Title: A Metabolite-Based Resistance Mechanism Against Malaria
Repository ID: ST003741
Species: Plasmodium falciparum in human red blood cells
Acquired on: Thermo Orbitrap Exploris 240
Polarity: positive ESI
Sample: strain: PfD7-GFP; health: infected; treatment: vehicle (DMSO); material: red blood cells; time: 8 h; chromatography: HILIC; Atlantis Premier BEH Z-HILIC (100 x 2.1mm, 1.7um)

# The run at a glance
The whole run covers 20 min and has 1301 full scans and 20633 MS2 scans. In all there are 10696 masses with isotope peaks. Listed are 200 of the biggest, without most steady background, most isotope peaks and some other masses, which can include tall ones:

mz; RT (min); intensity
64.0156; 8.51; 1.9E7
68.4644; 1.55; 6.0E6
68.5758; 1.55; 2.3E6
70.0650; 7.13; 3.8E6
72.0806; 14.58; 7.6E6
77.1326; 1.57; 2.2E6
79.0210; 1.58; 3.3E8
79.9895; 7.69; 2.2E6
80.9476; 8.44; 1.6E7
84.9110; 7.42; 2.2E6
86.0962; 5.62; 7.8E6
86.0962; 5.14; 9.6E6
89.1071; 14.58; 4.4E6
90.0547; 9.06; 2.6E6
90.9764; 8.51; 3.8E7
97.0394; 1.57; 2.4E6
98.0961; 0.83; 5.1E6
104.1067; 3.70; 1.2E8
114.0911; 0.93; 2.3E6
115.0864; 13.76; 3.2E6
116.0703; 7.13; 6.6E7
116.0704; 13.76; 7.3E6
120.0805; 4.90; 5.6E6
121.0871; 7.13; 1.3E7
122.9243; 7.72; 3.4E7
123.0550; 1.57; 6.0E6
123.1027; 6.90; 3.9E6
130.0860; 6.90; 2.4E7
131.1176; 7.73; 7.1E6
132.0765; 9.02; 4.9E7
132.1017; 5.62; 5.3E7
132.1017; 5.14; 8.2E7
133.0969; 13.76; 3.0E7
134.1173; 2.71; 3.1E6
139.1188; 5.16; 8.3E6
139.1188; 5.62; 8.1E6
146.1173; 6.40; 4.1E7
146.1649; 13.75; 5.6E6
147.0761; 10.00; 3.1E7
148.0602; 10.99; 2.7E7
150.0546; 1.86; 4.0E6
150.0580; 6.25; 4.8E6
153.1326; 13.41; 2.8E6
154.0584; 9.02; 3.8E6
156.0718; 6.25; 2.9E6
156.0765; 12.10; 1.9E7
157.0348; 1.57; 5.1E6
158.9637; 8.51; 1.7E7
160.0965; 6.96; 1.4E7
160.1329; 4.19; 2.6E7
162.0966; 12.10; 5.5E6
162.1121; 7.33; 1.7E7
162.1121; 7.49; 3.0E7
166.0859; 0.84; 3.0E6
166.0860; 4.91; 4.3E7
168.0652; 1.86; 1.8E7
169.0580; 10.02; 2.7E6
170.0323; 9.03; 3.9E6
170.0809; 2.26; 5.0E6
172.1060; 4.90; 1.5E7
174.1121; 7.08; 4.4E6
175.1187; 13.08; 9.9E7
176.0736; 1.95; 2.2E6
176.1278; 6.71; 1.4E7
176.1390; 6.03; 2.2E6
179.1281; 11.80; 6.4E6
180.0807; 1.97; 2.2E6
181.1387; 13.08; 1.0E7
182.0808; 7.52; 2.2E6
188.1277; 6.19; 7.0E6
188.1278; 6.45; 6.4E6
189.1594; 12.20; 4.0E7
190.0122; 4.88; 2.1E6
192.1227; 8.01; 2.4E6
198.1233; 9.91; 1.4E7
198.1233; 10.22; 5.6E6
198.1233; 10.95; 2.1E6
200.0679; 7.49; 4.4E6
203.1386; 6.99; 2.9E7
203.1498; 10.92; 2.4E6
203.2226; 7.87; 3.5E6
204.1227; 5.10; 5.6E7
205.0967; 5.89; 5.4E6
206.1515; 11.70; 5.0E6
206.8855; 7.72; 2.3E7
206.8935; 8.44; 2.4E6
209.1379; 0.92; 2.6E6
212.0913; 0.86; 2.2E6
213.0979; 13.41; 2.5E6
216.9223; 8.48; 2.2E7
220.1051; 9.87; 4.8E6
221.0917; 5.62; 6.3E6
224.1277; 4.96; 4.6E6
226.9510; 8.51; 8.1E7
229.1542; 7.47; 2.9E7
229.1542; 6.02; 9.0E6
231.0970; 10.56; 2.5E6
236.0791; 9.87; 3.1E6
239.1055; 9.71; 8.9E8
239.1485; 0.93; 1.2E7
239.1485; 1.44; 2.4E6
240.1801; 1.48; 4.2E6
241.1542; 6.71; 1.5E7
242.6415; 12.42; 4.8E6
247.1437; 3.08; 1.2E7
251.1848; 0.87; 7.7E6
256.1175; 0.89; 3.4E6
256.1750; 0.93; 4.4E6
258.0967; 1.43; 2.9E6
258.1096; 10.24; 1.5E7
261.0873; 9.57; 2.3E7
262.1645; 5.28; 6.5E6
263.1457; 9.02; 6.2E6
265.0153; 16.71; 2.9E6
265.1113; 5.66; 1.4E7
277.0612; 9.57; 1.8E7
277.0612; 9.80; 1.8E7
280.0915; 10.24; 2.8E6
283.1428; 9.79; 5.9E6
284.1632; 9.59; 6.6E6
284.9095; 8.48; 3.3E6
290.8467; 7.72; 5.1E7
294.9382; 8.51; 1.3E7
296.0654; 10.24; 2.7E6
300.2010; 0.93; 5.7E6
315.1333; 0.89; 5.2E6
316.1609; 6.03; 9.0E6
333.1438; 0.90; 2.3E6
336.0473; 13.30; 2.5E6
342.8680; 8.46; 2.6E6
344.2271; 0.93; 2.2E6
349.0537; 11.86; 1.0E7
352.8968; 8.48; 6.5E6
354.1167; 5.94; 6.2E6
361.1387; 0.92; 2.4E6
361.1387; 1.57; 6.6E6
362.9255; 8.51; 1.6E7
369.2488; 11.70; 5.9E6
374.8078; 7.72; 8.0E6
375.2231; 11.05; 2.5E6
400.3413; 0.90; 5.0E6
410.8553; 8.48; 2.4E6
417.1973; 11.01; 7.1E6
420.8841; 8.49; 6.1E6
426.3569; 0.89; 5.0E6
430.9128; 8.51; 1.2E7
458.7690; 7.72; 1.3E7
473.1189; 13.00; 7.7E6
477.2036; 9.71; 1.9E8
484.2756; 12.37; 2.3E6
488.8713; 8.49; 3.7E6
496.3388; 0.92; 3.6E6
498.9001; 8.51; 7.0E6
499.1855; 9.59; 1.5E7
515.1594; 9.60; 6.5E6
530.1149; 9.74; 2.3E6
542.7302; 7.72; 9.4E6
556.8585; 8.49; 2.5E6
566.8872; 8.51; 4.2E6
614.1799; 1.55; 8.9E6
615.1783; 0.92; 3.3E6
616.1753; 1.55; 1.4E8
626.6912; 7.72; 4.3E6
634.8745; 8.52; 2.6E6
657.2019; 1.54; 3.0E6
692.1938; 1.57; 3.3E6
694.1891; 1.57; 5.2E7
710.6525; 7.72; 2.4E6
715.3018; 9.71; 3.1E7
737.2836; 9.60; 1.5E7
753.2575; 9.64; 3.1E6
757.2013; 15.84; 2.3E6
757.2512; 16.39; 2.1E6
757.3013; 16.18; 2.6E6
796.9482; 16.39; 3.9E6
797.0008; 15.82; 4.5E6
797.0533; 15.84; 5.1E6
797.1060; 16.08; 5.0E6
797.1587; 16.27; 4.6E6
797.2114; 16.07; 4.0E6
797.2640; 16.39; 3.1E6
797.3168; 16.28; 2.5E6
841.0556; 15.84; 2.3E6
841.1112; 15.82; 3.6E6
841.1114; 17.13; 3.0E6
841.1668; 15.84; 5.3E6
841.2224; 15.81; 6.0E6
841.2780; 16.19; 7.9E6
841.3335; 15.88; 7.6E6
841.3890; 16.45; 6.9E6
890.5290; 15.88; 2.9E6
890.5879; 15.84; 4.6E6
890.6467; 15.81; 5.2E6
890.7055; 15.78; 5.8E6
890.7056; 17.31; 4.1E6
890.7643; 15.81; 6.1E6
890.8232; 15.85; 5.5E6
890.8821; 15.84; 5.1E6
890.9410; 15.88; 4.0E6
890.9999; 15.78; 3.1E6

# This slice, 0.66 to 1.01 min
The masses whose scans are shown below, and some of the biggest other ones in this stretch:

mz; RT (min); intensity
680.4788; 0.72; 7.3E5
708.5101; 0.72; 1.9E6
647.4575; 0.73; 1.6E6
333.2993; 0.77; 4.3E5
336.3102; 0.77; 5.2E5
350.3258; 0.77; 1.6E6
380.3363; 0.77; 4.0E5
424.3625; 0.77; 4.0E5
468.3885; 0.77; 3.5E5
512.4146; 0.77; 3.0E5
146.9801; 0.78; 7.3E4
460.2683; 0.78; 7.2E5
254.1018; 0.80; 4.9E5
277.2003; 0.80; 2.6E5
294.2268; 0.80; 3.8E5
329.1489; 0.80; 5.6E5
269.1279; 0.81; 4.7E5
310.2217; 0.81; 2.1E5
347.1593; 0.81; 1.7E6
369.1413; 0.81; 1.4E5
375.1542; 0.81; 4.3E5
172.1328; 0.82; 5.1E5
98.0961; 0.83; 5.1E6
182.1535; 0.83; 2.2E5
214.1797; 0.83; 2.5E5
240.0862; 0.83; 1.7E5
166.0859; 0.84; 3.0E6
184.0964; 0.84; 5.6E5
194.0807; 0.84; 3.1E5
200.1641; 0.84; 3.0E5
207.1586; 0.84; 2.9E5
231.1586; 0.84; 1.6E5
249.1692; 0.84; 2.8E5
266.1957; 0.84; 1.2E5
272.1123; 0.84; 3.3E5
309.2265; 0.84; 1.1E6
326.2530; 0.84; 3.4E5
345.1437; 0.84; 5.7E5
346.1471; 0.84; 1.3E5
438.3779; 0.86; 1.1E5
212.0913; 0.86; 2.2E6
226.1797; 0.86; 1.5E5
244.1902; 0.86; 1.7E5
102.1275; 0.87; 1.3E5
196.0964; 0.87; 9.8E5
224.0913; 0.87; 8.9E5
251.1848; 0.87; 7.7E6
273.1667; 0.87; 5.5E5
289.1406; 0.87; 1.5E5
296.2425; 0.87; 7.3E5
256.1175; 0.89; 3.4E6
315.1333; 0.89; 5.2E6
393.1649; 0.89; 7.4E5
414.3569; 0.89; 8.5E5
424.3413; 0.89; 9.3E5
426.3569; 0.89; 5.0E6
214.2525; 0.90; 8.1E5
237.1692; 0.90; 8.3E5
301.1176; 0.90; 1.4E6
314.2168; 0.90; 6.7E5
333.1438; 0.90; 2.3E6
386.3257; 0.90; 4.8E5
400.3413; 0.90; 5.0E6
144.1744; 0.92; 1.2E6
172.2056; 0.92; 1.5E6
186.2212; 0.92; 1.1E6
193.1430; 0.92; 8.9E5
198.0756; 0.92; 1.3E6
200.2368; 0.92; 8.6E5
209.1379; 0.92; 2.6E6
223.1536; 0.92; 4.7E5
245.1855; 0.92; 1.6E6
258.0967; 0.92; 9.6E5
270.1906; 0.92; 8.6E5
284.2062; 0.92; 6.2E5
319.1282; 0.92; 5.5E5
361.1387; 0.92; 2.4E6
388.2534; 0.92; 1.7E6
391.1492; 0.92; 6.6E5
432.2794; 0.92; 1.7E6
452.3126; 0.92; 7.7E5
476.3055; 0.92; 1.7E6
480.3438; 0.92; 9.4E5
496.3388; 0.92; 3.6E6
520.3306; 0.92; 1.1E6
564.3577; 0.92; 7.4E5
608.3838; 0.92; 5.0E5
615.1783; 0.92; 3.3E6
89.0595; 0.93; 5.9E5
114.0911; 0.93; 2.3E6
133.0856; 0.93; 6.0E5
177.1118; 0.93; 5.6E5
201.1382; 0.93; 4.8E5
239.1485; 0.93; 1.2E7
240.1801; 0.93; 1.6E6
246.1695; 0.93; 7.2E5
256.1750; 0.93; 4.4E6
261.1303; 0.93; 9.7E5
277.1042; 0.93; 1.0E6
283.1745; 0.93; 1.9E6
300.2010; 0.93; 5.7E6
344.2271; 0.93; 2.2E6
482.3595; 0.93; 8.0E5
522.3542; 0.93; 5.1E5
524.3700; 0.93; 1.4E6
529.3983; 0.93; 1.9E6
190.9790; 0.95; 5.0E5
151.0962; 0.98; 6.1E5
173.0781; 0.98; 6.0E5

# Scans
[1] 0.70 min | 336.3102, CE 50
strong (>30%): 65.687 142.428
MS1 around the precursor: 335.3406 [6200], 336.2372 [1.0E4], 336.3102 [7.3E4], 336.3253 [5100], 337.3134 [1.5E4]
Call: Composition C18H42NO4+; not identified further. A better scan would help confirm this. Much of the strong signal is not assigned to this ion.

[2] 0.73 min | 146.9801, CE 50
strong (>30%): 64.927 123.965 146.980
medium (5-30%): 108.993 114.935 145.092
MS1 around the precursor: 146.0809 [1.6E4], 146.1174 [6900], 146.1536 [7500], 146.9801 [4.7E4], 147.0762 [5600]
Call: Likely inorganic or metal-containing ion.

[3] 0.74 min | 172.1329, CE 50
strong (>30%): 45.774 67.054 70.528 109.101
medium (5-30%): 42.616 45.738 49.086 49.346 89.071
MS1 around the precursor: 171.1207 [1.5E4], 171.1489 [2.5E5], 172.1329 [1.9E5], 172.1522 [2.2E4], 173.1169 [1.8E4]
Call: Assigned product ions: 109.101 C8H13+, 67.054 C5H7+. Composition C9H18NO2+; not identified further. Much of the strong signal is not assigned to this ion.

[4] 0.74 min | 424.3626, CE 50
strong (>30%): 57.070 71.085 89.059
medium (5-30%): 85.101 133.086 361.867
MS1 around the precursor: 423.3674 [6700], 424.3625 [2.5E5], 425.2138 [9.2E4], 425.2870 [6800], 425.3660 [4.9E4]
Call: Assigned ions: 85.101 C6H13+, 71.085 C5H11+, 57.070 C4H9+. Likely Laureth-5, CCCCCCCCCCCCOCCOCCOCCOCCOCCO or a close isomer (C22H46O6, [M+NH4]+).

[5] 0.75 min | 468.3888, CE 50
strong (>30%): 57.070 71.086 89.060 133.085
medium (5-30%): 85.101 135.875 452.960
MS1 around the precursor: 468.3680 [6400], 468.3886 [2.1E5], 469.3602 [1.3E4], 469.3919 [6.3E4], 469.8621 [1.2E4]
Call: Peaks explained: 71.086 C5H11+, 57.070 C4H9+. [M+NH4]+ of C24H50O7; a weak lead is Hexaethylene glycol monododecyl ether, CCCCCCCCCCCCOCCOCCOCCOCCOCCOCCO or something close to it.

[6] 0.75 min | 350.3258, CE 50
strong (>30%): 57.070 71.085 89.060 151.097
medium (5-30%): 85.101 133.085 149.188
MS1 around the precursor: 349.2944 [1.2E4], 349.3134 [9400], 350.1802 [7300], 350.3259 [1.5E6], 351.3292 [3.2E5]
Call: Peaks explained: 151.097 C6H15O4+, 85.101 C6H13+, 71.085 C5H11+, 57.070 C4H9+. [M+NH4]+ of C19H40O4; a weak lead is 2-[2-(2-tridecoxyethoxy)ethoxy]ethanol, CCCCCCCCCCCCCOCCOCCOCCO or something close to it.

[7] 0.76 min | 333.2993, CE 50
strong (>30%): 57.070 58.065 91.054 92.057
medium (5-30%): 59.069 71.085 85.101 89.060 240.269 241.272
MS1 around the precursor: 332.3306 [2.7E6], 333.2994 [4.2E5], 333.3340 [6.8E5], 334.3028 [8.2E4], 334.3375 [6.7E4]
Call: Fragment formulas: 91.054 C7H7+, 71.085 C5H11+, 57.070 C4H9+. [M+H]+ of C19H40O4; a weak lead is 2-[2-(2-tridecoxyethoxy)ethoxy]ethanol, CCCCCCCCCCCCCOCCOCCOCCO or something close to it. The spectrum may be mixed.

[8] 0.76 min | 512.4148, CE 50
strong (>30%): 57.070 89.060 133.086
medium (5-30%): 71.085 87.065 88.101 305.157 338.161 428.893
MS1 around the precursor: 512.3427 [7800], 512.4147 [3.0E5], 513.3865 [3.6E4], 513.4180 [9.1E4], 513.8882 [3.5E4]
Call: Fragments: 133.086 C6H13O3+, 89.060 C4H9O2+, 57.070 C4H9+. [M+NH4]+ of C26H54O8; a weak lead is Dodecylheptaglycol, CCCCCCCCCCCCOCCOCCOCCOCCOCCOCCOCCO or something close to it. Likely class: Organooxygen compounds.

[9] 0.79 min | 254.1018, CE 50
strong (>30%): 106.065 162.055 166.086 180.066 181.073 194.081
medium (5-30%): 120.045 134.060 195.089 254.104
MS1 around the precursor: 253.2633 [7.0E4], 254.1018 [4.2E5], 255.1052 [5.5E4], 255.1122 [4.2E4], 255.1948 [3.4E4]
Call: Assigned product ions: 194.081 C10H12NO3+, 180.066 C9H10NO3+, 166.086 C9H12NO2+. Composition C12H16NO5+; not identified further.

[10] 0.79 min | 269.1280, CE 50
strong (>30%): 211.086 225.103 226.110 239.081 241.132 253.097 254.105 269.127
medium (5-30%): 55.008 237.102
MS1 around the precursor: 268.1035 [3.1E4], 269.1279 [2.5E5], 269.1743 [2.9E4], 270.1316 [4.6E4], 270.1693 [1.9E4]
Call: Assigned ions: 253.097 C15H13N2O2+, 239.081 C14H11N2O2+, 237.102 C15H13N2O+, 211.086 C13H11N2O+. Composition C16H17N2O2+; not identified further.

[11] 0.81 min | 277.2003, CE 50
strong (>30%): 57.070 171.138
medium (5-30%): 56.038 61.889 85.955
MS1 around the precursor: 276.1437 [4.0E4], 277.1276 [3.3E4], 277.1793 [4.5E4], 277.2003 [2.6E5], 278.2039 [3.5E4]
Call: Peaks explained: 171.138 C10H19O2+, 57.070 C4H9+. Composition C14H29O5+; not identified further.
Chance of each structure for C14H28O5 [M+H]+:
28% 2-[2-(2-hydroxyethoxy)ethoxy]ethyl 2-ethylhexanoate, CCCCC(CC)C(=O)OCCOCCOCCO
7% 2-[2-(2-hydroxyethoxy)ethoxy]ethyl octanoate, CCCCCCCC(=O)OCCOCCOCCO
6% 2-[2-(2-hydroxyethoxy)ethoxy]ethyl 6-methylheptanoate, CC(C)CCCCC(=O)OCCOCCOCCO
59% not listed

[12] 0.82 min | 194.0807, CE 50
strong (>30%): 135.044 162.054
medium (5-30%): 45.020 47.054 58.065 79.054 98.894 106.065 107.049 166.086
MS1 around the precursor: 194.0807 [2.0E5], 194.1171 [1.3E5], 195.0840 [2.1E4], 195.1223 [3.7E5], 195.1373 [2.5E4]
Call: Assigned ions: 162.054 C9H8NO2+, 135.044 C8H7O2+. Composition C10H12NO3+; not identified further.

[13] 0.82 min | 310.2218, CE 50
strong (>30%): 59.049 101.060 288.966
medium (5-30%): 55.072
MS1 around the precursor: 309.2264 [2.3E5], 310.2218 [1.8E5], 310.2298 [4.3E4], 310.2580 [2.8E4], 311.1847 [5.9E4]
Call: Peaks explained: 101.060 C5H9O2+, 59.049 C3H7O+. Composition C14H32NO6+; not identified further.

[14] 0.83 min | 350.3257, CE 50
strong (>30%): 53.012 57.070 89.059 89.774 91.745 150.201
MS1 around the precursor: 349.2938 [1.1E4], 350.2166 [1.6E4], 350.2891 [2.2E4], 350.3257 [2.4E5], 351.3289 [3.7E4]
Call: Best ion formula, uncertain: C19H44NO4+. Much of the strong signal is not assigned to this ion.

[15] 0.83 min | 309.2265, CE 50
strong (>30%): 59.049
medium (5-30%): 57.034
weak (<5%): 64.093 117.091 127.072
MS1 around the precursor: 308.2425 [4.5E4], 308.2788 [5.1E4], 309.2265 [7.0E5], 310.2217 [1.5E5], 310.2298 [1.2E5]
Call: Ion C15H33O6+, likely [M+H]+ of C15H32O6; structure open. Likely class: Organooxygen compounds.
Chance of each structure for C15H32O6 [M+H]+:
28% PPG (5), CC(O)COC(C)COC(C)COC(C)COC(C)CO
8% CC(O)COCC(C)OC(C)COCC(C)OC(C)CO
4% CC(O)COC(C)COCC(C)OCC(C)OCC(C)O
3% OCCCOCCCOCCCOCCCOCCCO
57% not listed

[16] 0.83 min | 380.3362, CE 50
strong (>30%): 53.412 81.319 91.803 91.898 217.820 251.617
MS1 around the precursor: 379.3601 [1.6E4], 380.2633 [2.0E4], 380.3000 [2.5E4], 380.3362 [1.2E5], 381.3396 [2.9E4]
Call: Composition C20H46NO5+; not identified further. A better scan would help confirm this. Much of the strong signal is not assigned to this ion.

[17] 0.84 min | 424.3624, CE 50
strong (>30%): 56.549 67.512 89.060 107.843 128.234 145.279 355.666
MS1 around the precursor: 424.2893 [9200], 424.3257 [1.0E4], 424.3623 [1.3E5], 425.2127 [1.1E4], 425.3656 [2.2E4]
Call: Composition C22H50NO6+; not identified further. A better scan would help confirm this. Much of the strong signal is not assigned to this ion.

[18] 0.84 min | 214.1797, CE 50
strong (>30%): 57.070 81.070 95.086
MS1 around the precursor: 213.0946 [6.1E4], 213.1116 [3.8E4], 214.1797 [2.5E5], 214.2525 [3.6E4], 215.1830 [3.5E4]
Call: Fragments: 95.086 C7H11+, 81.070 C6H9+, 57.070 C4H9+. Composition C12H24NO2+; not identified further.

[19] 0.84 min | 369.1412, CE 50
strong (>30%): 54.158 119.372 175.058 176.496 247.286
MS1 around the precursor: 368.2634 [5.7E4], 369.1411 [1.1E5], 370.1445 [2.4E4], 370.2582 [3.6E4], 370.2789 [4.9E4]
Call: Composition C18H22N2NaO5+; not identified further. Another ion of the same compound would help confirm this. Much of the strong signal is not assigned to this ion.

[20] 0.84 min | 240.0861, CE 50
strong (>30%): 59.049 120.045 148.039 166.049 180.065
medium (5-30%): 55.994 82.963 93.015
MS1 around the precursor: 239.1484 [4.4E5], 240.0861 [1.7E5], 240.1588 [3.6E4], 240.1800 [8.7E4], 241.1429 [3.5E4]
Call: Precursor loses C2H4O2 to 180.065. Fragment formulas: 180.065 C9H10NO3+, 166.049 C8H8NO3+, 148.039 C8H6NO2+, 59.049 C3H7O+. Best ion formula, uncertain: C11H14NO5+. The spectrum may be mixed.

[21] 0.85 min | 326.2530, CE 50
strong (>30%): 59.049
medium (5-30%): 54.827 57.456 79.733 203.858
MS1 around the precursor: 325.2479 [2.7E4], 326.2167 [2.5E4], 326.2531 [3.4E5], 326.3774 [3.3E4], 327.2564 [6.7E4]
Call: Appears at about the same time as scan 15, and the two masses fit one molecule, C15H32O6, as [M+H]+ there and [M+NH4]+ here. That would make the ion C15H36NO6+.

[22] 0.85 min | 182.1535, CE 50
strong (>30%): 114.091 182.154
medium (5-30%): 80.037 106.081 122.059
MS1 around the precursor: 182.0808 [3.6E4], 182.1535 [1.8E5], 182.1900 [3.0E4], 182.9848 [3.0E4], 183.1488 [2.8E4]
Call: Precursor loses C5H8 to 114.091. Ion C11H20NO+, likely [M+H]+ of C11H19NO; structure open.

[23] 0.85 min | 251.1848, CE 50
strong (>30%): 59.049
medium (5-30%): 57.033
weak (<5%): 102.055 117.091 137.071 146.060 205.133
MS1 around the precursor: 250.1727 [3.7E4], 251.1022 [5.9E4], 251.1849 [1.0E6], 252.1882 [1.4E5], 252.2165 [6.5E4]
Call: Assigned product ions: 59.049 C3H7O+, 57.033 C3H5O+. [M+H]+ of C12H26O5; best candidate, uncertain: Tetrapropylene glycol, CC(O)COC(C)COC(C)COC(C)CO.
Chance of each structure for C12H26O5 [M+H]+:
52% Tetrapropylene glycol, CC(O)COC(C)COC(C)COC(C)CO
7% CC(O)COCC(C)OC(C)COCC(C)O
6% 1-[2-[2-(2-hydroxypropoxy)propoxy]propoxy]propan-2-ol, CC(O)COCC(C)OCC(C)OCC(C)O
4% 3-[3-[3-(3-hydroxypropoxy)propoxy]propoxy]propan-1-ol, OCCCOCCCOCCCOCCCO
31% not listed

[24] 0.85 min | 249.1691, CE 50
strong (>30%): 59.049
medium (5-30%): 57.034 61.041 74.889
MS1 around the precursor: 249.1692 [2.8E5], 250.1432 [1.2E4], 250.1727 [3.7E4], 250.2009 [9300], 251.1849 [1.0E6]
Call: Assigned product ions: 59.049 C3H7O+, 57.034 C3H5O+. Ion C12H25O5+, likely [M+H]+ of C12H24O5; structure open.

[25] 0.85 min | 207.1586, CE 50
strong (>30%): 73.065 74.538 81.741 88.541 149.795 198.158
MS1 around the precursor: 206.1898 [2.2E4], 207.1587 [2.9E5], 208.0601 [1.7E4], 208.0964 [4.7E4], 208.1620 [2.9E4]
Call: Composition C10H23O4+; not identified further. A better scan would help confirm this. Much of the strong signal is not assigned to this ion.

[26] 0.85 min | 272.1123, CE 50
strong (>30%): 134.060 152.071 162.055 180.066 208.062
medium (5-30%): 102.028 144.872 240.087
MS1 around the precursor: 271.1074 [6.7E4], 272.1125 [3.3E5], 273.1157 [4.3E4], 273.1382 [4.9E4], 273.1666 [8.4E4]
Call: Precursor loses CH4O to 240.087. Assigned ions: 180.066 C9H10NO3+, 162.055 C9H8NO2+, 152.071 C8H10NO2+. Ion C12H18NO6+, likely [M+H]+ of C12H17NO6; structure open.

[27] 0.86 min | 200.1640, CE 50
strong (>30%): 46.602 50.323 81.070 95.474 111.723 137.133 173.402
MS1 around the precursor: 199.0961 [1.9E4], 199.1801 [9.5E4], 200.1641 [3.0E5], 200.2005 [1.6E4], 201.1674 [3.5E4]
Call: Composition C11H22NO2+; not identified further. A better scan would help confirm this. Much of the strong signal is not assigned to this ion.

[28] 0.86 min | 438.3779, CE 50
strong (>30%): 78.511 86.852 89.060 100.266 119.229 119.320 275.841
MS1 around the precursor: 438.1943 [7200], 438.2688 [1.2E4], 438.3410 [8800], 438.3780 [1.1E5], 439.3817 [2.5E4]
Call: Composition C23H52NO6+; not identified further. A better scan would help confirm this. Much of the strong signal is not assigned to this ion.

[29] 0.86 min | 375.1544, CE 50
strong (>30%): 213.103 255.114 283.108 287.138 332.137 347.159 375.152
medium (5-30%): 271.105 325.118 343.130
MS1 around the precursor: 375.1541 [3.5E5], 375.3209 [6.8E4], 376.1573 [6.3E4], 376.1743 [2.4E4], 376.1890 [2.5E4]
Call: Precursor loses CO to 347.159, C6H10O5 to 213.103. Assigned ions: 325.118 C18H17N2O4+, 287.138 C16H19N2O3+, 283.108 C16H15N2O3+. Best ion formula, uncertain: C19H23N2O6+.

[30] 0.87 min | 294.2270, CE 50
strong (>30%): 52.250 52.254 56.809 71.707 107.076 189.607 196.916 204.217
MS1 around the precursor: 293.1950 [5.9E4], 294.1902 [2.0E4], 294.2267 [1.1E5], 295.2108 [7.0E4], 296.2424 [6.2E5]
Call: Composition C14H32NO5+; not identified further. A better scan would help confirm this. Much of the strong signal is not assigned to this ion.

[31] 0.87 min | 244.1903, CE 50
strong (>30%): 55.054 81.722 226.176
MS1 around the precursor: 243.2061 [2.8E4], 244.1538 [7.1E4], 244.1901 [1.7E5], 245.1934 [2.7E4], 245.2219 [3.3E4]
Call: Composition C13H26NO3+; not identified further. A better scan would help confirm this.

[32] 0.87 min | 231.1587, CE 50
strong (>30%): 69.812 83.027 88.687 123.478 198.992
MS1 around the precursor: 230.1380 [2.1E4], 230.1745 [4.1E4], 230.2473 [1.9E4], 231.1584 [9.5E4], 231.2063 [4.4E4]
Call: Best ion formula, uncertain: C12H23O4+. A better scan would help confirm this. Much of the strong signal is not assigned to this ion.

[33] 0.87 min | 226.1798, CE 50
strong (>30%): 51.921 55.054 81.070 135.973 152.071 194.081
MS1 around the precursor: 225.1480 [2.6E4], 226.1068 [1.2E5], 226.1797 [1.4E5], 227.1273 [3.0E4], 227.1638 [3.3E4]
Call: Composition C13H24NO2+; not identified further. A better scan would help confirm this. Much of the strong signal is not assigned to this ion. The spectrum may be mixed.

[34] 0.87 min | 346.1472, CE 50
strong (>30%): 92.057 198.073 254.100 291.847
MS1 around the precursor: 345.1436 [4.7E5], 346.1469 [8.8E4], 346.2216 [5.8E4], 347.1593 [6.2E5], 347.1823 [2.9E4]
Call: Composition C18H21N2O5+; not identified further. The selected precursor is its M+1 isotope peak. The spectrum may be mixed.

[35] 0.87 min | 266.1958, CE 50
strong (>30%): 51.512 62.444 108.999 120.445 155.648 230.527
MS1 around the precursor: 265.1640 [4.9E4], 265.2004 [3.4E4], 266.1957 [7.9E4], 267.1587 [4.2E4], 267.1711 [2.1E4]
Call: Composition C12H28NO5+; not identified further. Another ion of the same compound would help confirm this. Much of the strong signal is not assigned to this ion.

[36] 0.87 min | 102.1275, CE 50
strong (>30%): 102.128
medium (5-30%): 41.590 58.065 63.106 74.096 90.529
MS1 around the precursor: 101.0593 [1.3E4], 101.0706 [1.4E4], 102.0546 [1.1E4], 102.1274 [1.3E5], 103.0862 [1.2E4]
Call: Precursor loses C2H4 to 74.096. Fragment formulas: 74.096 C4H12N+, 58.065 C3H8N+. Ion C6H16N+, likely [M+H]+ of C6H15N; structure open.
Chance of each structure for C6H15N [M+H]+:
45% Triethylamine, CCN(CC)CC
55% not listed

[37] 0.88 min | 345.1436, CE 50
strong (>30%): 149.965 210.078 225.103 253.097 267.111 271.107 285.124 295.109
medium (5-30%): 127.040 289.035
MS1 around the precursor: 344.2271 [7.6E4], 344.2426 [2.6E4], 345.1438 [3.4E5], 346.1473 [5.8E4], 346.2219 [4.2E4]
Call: Precursor loses C2H4O2 to 285.124. Peaks explained: 285.124 C16H17N2O3+, 271.107 C15H15N2O3+, 253.097 C15H13N2O2+. Ion C18H21N2O5+, likely [M+H]+ of C18H20N2O5; structure open.

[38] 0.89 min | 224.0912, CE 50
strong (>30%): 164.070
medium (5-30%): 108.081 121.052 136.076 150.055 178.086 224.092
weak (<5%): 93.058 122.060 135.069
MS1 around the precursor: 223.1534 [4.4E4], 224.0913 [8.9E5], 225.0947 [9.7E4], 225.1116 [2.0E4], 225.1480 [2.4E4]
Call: Assigned ions: 178.086 C10H12NO2+, 164.070 C9H10NO2+, 150.055 C8H8NO2+, 136.076 C8H10NO+, 122.060 C7H8NO+, 108.081 C7H10N+. Composition C11H14NO4+; not identified further.

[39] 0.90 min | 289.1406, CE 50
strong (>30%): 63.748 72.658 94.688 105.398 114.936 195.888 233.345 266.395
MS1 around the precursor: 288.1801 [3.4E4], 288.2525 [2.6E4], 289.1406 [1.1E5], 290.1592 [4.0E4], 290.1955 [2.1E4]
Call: Comes out with scan 23, and together they fit one molecule, C12H26O5, as [M+H]+ there and [M+K]+ here. So this ion is probably C12H26KO5+.

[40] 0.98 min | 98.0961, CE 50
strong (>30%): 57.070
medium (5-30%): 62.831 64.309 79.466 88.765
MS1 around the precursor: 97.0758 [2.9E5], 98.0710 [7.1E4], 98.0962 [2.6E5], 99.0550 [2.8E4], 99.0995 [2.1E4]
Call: Composition C6H12N+; not identified further. A better scan would help confirm this.

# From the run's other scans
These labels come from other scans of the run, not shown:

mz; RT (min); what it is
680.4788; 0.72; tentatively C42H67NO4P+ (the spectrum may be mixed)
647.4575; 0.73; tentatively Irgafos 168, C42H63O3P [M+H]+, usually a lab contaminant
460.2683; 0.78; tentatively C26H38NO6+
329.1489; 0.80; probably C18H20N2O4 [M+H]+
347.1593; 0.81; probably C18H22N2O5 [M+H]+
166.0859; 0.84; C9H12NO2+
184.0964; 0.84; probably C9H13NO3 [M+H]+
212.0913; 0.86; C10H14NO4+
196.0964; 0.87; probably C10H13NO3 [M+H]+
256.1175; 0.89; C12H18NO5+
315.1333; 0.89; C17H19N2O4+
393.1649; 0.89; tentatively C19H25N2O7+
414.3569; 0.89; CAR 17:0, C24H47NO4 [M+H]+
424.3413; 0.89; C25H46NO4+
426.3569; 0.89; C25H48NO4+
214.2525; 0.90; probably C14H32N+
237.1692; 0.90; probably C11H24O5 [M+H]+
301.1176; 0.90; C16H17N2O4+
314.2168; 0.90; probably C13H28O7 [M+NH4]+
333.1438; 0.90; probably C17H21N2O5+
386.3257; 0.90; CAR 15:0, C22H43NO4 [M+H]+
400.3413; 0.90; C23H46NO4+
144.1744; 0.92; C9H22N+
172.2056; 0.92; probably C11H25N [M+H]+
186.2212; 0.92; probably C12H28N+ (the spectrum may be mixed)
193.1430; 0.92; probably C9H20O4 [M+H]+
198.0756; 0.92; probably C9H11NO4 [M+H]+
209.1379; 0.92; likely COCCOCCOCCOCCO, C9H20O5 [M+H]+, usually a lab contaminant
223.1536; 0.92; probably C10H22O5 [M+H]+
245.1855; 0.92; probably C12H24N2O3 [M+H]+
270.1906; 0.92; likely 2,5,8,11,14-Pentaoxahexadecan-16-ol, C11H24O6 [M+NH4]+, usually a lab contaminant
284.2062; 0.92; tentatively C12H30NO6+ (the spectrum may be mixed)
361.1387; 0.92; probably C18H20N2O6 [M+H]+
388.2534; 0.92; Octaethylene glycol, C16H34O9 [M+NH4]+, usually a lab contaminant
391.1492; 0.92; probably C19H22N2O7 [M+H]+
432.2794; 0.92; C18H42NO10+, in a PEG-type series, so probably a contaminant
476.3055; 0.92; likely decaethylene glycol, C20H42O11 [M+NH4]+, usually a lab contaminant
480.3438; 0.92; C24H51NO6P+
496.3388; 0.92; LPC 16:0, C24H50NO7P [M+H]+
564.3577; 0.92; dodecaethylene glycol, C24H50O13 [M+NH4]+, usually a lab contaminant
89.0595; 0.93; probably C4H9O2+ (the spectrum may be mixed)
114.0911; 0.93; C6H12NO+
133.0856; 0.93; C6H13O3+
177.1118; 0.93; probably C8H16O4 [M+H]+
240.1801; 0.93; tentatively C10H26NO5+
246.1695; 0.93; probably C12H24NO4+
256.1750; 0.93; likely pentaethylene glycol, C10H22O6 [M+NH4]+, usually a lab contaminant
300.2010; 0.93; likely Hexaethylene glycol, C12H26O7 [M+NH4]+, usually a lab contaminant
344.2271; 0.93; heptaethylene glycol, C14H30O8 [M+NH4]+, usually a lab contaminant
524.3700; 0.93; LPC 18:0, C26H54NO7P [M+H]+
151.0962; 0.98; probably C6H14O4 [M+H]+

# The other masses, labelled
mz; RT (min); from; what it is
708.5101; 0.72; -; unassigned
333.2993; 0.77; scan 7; tentatively 2-[2-(2-tridecoxyethoxy)ethoxy]ethanol or an isomer, C19H40O4 [M+H]+ (the spectrum may be mixed), usually a lab contaminant
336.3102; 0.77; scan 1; probably C18H42NO4+ (the spectrum may be mixed), in a PEG-type series, so probably a contaminant
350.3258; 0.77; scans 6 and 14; tentatively 2-[2-(2-tridecoxyethoxy)ethoxy]ethanol or an isomer, C19H40O4 [M+NH4]+, usually a lab contaminant
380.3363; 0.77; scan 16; probably C20H46NO5+ (the spectrum may be mixed), in a PEG-type series, so probably a contaminant
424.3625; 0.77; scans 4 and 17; likely Laureth-5 or an isomer, C22H46O6 [M+NH4]+, usually a lab contaminant
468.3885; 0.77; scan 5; tentatively Hexaethylene glycol monododecyl ether or an isomer, C24H50O7 [M+NH4]+, usually a lab contaminant
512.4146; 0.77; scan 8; tentatively Dodecylheptaglycol or an isomer, C26H54O8 [M+NH4]+, usually a lab contaminant
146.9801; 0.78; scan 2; probably an inorganic or metal-containing ion
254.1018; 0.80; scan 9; C12H16NO5+
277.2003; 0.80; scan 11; C14H29O5+
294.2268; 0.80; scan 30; probably C14H32NO5+ (the spectrum may be mixed)
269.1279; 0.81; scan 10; C16H17N2O2+
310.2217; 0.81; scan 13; C14H32NO6+
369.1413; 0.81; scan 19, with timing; probably [M+Na]+ of the molecule that gives 347.1593 (C18H22N2O5)
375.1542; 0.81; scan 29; tentatively C19H23N2O6+
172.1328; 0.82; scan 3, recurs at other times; probably C9H18NO2+ (the spectrum may be mixed) (perhaps background, or a peak's tail)
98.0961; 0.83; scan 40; probably C6H12N+
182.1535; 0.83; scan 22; probably C11H19NO [M+H]+
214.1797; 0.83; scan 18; C12H24NO2+
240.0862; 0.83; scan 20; tentatively C11H14NO5+ (the spectrum may be mixed)
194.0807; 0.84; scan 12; C10H12NO3+
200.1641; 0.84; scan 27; probably C11H22NO2+ (the spectrum may be mixed)
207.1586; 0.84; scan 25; probably C10H23O4+ (the spectrum may be mixed)
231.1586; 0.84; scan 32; tentatively C12H23O4+ (the spectrum may be mixed)
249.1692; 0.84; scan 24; probably C12H24O5 [M+H]+
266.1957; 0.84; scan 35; probably C12H28NO5+ (the spectrum may be mixed)
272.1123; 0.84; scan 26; probably C12H17NO6 [M+H]+
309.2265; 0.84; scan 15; probably C15H32O6 [M+H]+
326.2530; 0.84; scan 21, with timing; probably [M+NH4]+ of the molecule that gives 309.2265 (C15H32O6)
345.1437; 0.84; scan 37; probably C18H20N2O5 [M+H]+
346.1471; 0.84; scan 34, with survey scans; probably an isotope peak of 345.1437
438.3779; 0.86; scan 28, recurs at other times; probably C23H52NO6+ (the spectrum may be mixed) (perhaps background, or a peak's tail)
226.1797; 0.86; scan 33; probably C13H24NO2+ (the spectrum may be mixed)
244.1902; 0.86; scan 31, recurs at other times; probably C13H26NO3+ (perhaps background, or a peak's tail)
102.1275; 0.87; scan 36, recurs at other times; probably C6H15N [M+H]+ (perhaps background, or a peak's tail)
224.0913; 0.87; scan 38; C11H14NO4+
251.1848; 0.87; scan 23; tentatively Tetrapropylene glycol, C12H26O5 [M+H]+, usually a lab contaminant
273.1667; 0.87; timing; probably [M+Na]+ of the molecule that gives 251.1848 (tentatively Tetrapropylene glycol), usually a lab contaminant
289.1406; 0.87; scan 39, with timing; probably [M+K]+ of the molecule that gives 251.1848 (tentatively Tetrapropylene glycol), usually a lab contaminant
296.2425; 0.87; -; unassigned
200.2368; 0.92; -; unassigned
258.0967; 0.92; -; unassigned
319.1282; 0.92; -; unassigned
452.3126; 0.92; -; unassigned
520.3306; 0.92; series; likely an ethoxylated polymer, one of a series with steps of C2H4O
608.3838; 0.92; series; likely an ethoxylated polymer, one of a series with steps of C2H4O
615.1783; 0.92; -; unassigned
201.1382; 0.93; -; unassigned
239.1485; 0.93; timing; probably [M+H]+ of the molecule that gives 256.1750 (likely pentaethylene glycol), usually a lab contaminant
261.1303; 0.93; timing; probably [M+Na]+ of the molecule that gives 256.1750 (likely pentaethylene glycol), usually a lab contaminant
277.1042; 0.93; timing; probably [M+K]+ of the molecule that gives 256.1750 (likely pentaethylene glycol), usually a lab contaminant
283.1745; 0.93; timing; probably [M+H]+ of the molecule that gives 300.2010 (likely Hexaethylene glycol), usually a lab contaminant
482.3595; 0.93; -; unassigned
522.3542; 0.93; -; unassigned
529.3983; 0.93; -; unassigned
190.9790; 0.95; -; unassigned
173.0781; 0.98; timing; probably [M+Na]+ of the molecule that gives 151.0962 (C6H14O4)

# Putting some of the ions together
- At 0.81 min, 2 masses probably come from one molecule, C18H22N2O5: 347.1593 [M+H]+ and 369.1413 [M+Na]+.
- At 0.84 min, 2 masses probably come from one molecule, C15H32O6: 309.2265 [M+H]+ and 326.2530 [M+NH4]+.
- At 0.87 min, 3 masses probably come from one molecule, tentatively Tetrapropylene glycol (C12H26O5), usually a lab contaminant: 251.1848 [M+H]+, 273.1667 [M+Na]+ and 289.1406 [M+K]+.
- At 0.93 min, 2 masses probably come from one molecule, likely Hexaethylene glycol (C12H26O7), usually a lab contaminant: 300.2010 [M+NH4]+ and 283.1745 [M+H]+.
- At 0.93 min, 4 masses probably come from one molecule, likely pentaethylene glycol (C10H22O6), usually a lab contaminant: 256.1750 [M+NH4]+, 239.1485 [M+H]+, 261.1303 [M+Na]+ and 277.1042 [M+K]+.
- At 0.98 min, 2 masses probably come from one molecule, C6H14O4: 151.0962 [M+H]+ and 173.0781 [M+Na]+.